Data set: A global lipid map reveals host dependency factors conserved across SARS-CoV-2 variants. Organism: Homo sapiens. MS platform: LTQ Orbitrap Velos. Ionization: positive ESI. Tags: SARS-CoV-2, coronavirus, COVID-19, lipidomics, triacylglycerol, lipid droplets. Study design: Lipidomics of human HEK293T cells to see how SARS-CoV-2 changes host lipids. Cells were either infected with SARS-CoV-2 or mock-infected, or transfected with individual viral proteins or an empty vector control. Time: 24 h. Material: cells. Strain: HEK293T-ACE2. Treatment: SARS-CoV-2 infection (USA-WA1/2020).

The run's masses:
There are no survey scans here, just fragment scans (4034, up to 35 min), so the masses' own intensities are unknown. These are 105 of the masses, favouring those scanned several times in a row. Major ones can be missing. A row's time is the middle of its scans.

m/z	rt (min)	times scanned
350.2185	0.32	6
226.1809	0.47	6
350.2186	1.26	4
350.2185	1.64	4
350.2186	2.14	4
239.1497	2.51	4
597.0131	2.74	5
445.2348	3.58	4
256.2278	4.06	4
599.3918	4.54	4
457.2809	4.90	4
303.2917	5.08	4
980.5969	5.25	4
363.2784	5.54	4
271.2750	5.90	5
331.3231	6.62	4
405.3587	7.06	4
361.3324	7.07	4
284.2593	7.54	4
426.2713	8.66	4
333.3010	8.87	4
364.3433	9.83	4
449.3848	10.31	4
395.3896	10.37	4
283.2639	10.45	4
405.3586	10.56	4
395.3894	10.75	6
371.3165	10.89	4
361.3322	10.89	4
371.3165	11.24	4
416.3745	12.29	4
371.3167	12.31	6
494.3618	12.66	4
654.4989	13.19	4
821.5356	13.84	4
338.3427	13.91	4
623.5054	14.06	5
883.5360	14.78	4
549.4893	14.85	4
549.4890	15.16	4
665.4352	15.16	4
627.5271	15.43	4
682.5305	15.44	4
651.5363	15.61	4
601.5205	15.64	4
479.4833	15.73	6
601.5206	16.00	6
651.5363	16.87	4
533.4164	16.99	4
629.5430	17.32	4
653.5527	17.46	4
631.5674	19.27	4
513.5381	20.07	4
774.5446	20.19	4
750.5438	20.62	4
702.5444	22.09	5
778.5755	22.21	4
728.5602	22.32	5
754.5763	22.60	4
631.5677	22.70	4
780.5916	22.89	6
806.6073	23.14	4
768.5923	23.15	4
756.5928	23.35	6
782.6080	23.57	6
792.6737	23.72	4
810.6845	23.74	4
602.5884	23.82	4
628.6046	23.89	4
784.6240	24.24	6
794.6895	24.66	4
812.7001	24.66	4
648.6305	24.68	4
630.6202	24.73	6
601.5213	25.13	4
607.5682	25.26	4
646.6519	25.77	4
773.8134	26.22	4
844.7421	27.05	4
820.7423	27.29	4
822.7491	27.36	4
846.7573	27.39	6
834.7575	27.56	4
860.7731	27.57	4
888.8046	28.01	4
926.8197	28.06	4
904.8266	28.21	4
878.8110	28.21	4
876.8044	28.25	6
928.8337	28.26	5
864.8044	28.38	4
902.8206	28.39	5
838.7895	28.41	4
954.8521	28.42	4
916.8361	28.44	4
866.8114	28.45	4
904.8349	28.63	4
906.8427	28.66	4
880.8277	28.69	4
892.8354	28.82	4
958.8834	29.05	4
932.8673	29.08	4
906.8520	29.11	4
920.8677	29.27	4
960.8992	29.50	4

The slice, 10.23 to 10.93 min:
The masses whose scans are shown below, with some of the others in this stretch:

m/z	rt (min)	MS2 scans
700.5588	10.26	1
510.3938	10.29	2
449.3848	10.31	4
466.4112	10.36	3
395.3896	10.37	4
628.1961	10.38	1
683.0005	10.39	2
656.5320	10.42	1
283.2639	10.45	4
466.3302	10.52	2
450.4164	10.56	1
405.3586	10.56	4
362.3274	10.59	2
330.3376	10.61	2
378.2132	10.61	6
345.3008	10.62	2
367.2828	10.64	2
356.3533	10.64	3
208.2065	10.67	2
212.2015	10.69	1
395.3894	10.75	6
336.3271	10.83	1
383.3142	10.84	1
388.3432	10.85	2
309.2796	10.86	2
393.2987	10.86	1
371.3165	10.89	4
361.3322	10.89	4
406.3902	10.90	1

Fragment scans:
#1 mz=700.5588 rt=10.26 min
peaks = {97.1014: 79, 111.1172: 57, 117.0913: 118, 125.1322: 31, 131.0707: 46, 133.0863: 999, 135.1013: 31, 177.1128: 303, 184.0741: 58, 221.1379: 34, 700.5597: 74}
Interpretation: Peaks explained: 177.1128 C8H17O4+, 133.0863 C6H13O3+. Likely formula C36H74O11 ([M+NH4]+, ion C36H78NO11+). Confidence 0.99. Likely class: Organooxygen compounds.
Chance of each structure for C36H74O11 [M+NH4]+:
  CCCCCCCCCCCCCCCCOCCOCCOCCOCCOCCOCCOCCOCCOCCOCCO: 0.50
  something else: 0.50

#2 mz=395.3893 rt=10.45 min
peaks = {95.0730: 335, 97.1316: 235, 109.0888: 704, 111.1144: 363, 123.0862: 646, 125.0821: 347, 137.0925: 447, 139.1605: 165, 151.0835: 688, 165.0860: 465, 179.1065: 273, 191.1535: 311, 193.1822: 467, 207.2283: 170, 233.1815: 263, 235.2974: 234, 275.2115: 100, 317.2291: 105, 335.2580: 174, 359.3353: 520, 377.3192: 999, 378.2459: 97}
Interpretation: Ion formula C26H51O2+; adduct and structure open. This scan alone may not settle the call. Much of the strong signal is not assigned to this ion.

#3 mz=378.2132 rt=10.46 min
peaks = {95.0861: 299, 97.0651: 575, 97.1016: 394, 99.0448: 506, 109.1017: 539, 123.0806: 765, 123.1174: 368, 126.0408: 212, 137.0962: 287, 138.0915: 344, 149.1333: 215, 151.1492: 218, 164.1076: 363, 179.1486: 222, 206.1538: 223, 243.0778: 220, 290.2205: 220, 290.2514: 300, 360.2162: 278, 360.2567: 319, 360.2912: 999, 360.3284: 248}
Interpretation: Tentative composition C17H32NO8+. The call may need more than this one scan. Confidence 0.63.

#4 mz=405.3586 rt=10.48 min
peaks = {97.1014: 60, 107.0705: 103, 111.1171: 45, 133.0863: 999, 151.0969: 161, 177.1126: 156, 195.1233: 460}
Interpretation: Likely formula C23H48O5 ([M+H]+, ion C23H49O5+). Confidence 0.99. Likely class: Organooxygen compounds.

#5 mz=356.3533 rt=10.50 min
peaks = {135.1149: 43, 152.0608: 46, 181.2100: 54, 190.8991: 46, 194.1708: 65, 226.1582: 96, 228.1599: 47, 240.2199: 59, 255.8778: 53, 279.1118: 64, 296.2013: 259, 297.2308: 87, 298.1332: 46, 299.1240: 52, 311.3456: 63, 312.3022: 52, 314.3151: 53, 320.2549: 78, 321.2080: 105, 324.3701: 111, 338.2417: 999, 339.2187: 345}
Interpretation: Tentative composition C22H46NO2+. Much of the strong signal is not assigned to this ion.

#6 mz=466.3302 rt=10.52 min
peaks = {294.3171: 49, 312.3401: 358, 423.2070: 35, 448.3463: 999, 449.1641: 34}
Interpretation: Tentative composition C23H49NO6P+. Much of the strong signal is not assigned to this ion.

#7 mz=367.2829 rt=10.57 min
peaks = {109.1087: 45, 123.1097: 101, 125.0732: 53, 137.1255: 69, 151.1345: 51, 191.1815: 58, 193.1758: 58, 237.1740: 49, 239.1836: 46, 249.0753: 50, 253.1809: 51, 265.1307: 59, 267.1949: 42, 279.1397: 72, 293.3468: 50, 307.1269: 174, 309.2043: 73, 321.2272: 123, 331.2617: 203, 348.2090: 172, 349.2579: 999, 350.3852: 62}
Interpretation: Mass differences fit 2 H2O to 331.2617. Ion formula C20H40NaO4+; adduct and structure open. Another ion of the same compound would help confirm this. Much of the strong signal is not assigned to this ion.

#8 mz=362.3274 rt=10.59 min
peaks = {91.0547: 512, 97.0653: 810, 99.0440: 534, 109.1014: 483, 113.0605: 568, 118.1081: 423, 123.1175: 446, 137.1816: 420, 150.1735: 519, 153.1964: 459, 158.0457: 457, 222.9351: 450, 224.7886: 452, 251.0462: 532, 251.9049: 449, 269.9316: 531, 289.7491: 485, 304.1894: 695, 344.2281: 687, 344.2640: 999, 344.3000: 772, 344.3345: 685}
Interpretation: Tentative composition C20H44NO4+. This scan alone may not settle the call.

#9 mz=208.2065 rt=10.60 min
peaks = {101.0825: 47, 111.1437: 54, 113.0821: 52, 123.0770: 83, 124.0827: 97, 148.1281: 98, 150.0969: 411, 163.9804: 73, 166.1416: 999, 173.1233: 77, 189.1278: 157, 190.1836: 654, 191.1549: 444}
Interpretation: Tentative composition C14H26N+. This scan alone may not settle the call. Much of the strong signal is not assigned to this ion.

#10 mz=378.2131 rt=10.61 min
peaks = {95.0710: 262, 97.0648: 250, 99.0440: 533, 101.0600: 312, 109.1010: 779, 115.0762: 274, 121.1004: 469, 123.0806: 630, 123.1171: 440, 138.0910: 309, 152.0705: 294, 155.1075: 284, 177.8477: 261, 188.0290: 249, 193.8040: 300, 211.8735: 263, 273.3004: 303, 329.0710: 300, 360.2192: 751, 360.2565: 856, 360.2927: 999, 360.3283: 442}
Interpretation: By mass alone: 155.1075 C9H15O2+, 123.1171 C9H15+, 115.0762 C6H11O2+, 109.1010 C8H13+, 101.0600 C5H9O2+. No confident formula. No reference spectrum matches.

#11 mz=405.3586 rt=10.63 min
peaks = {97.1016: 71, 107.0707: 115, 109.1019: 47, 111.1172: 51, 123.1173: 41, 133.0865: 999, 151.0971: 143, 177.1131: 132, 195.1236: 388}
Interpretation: Likely formula C23H48O5 ([M+H]+, ion C23H49O5+). Confidence 0.98. Likely class: Organooxygen compounds.

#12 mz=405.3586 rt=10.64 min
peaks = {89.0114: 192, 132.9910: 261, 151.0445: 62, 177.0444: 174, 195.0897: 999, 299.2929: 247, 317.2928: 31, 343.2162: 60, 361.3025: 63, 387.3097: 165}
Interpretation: Ion formula C23H49O5+; adduct and structure open. This scan alone may not settle the call. Much of the strong signal is not assigned to this ion.

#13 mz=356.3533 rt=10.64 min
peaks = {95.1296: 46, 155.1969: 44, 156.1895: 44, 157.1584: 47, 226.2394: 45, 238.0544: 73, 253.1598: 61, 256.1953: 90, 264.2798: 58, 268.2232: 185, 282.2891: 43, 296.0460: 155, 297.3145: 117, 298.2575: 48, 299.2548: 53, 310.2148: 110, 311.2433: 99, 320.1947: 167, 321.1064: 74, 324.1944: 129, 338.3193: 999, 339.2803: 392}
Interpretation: Tentative composition C22H46NO2+.

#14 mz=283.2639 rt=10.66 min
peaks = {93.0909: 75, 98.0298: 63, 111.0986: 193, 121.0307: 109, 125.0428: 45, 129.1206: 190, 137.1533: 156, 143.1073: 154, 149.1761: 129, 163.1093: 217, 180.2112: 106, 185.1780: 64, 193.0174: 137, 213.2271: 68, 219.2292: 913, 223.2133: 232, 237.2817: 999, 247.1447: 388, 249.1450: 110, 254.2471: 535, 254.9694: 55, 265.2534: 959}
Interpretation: Mass differences fit H2O to 265.2534. Assigned ions: 265.2534 C18H33O+, 143.1073 C8H15O2+. Tentative composition C18H35O2+. Much of the strong signal is not assigned to this ion.

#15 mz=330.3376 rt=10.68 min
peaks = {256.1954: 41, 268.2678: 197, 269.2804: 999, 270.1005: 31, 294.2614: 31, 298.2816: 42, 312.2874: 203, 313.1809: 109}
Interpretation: Tentative composition C20H44NO2+. Much of the strong signal is not assigned to this ion.

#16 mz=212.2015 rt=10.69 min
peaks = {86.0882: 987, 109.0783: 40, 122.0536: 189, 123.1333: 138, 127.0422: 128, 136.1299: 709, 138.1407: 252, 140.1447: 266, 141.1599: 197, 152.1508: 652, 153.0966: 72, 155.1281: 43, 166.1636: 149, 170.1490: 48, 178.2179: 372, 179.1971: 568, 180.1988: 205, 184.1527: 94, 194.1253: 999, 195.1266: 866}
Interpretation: Tentative composition C13H26NO+. Much of the strong signal is not assigned to this ion.

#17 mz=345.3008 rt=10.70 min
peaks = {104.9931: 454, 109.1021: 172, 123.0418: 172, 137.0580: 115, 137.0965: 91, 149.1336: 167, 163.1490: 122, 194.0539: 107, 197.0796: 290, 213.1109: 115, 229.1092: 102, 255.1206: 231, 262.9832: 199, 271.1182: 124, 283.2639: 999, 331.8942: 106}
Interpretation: Likely formula C20H40O4 ([M+H]+, ion C20H41O4+).

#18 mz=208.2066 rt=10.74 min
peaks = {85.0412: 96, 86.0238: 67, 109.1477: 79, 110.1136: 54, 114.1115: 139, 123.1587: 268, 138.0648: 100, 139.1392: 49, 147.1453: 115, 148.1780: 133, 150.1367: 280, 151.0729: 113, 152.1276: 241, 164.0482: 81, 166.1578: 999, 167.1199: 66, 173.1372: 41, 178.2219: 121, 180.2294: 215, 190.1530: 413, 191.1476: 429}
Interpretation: Tentative composition C14H26N+. This scan alone may not settle the call. Much of the strong signal is not assigned to this ion.

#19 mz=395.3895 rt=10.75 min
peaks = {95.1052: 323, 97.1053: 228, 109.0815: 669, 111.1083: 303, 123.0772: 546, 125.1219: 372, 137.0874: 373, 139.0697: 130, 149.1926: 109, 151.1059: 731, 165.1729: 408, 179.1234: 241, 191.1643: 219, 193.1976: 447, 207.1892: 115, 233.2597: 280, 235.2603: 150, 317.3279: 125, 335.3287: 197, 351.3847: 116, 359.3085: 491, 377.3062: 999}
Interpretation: Ion formula C26H51O2+; adduct and structure open. This scan alone may not settle the call. Much of the strong signal is not assigned to this ion.

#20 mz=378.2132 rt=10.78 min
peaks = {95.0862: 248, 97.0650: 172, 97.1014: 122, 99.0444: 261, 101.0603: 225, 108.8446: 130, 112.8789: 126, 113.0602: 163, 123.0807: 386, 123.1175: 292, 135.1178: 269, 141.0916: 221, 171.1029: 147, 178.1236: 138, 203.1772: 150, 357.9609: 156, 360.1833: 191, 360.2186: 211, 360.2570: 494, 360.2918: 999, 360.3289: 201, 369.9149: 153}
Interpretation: By mass alone: 135.1178 C10H15+, 123.1175 C9H15+, 123.0807 C8H11O+, 99.0444 C5H7O2+, 95.0862 C7H11+. No confident formula. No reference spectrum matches.

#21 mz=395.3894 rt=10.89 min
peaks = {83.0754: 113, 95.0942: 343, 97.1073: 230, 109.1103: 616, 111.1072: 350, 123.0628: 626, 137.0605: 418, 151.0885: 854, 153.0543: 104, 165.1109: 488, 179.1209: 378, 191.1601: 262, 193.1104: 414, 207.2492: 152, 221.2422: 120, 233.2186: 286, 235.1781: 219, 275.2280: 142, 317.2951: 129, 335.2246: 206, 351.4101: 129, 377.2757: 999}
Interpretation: Ion formula C26H51O2+; adduct and structure open. This scan alone may not settle the call. Much of the strong signal is not assigned to this ion.

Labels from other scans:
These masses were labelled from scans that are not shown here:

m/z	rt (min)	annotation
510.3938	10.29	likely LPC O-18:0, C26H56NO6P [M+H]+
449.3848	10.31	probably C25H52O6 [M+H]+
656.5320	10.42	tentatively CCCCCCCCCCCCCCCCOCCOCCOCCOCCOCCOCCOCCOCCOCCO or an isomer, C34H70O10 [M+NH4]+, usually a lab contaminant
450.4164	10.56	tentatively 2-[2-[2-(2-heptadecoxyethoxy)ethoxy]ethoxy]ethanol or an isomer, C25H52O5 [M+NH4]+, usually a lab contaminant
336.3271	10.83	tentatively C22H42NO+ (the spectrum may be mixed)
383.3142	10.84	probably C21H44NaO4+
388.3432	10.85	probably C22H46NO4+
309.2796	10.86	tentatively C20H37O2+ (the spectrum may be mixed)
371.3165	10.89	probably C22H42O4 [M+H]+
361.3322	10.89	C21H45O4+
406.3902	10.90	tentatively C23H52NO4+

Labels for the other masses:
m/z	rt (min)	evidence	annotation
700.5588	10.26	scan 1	probably C36H74O11 [M+NH4]+
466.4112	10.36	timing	probably [M+NH4]+ of the molecule that gives 449.3848 (C25H52O6)
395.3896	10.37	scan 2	probably C26H51O2+ (the spectrum may be mixed)
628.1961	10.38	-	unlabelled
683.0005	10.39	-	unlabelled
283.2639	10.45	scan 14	tentatively C18H35O2+ (the spectrum may be mixed)
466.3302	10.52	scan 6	tentatively C23H49NO6P+ (the spectrum may be mixed)
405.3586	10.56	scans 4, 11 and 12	probably C23H48O5 [M+H]+
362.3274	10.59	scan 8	tentatively C20H44NO4+
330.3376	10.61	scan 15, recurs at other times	tentatively C20H44NO2+ (the spectrum may be mixed) (perhaps background, or a peak's tail)
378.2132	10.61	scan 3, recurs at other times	tentatively C17H32NO8+ (perhaps background, or a peak's tail)
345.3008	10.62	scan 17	probably C20H40O4 [M+H]+
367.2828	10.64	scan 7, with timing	probably [M+Na]+ of the molecule that gives 345.3008 (C20H40O4)
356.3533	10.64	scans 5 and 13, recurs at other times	tentatively C22H46NO2+ (the spectrum may be mixed) (perhaps background, or a peak's tail)
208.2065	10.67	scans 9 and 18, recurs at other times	tentatively C14H26N+ (the spectrum may be mixed) (perhaps background, or a peak's tail)
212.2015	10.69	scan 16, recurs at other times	tentatively C13H26NO+ (the spectrum may be mixed) (perhaps background, or a peak's tail)
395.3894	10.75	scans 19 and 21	probably C26H51O2+ (the spectrum may be mixed)
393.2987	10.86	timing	probably [M+Na]+ of the molecule that gives 371.3165 (C22H42O4)

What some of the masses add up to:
- At 10.31 min, 2 masses probably come from one molecule, C25H52O6: 449.3848 [M+H]+ and 466.4112 [M+NH4]+.
- At 10.62 min, 2 masses probably come from one molecule, C20H40O4: 345.3008 [M+H]+ and 367.2828 [M+Na]+.
- At 10.89 min, 2 masses probably come from one molecule, C22H42O4: 371.3165 [M+H]+ and 393.2987 [M+Na]+.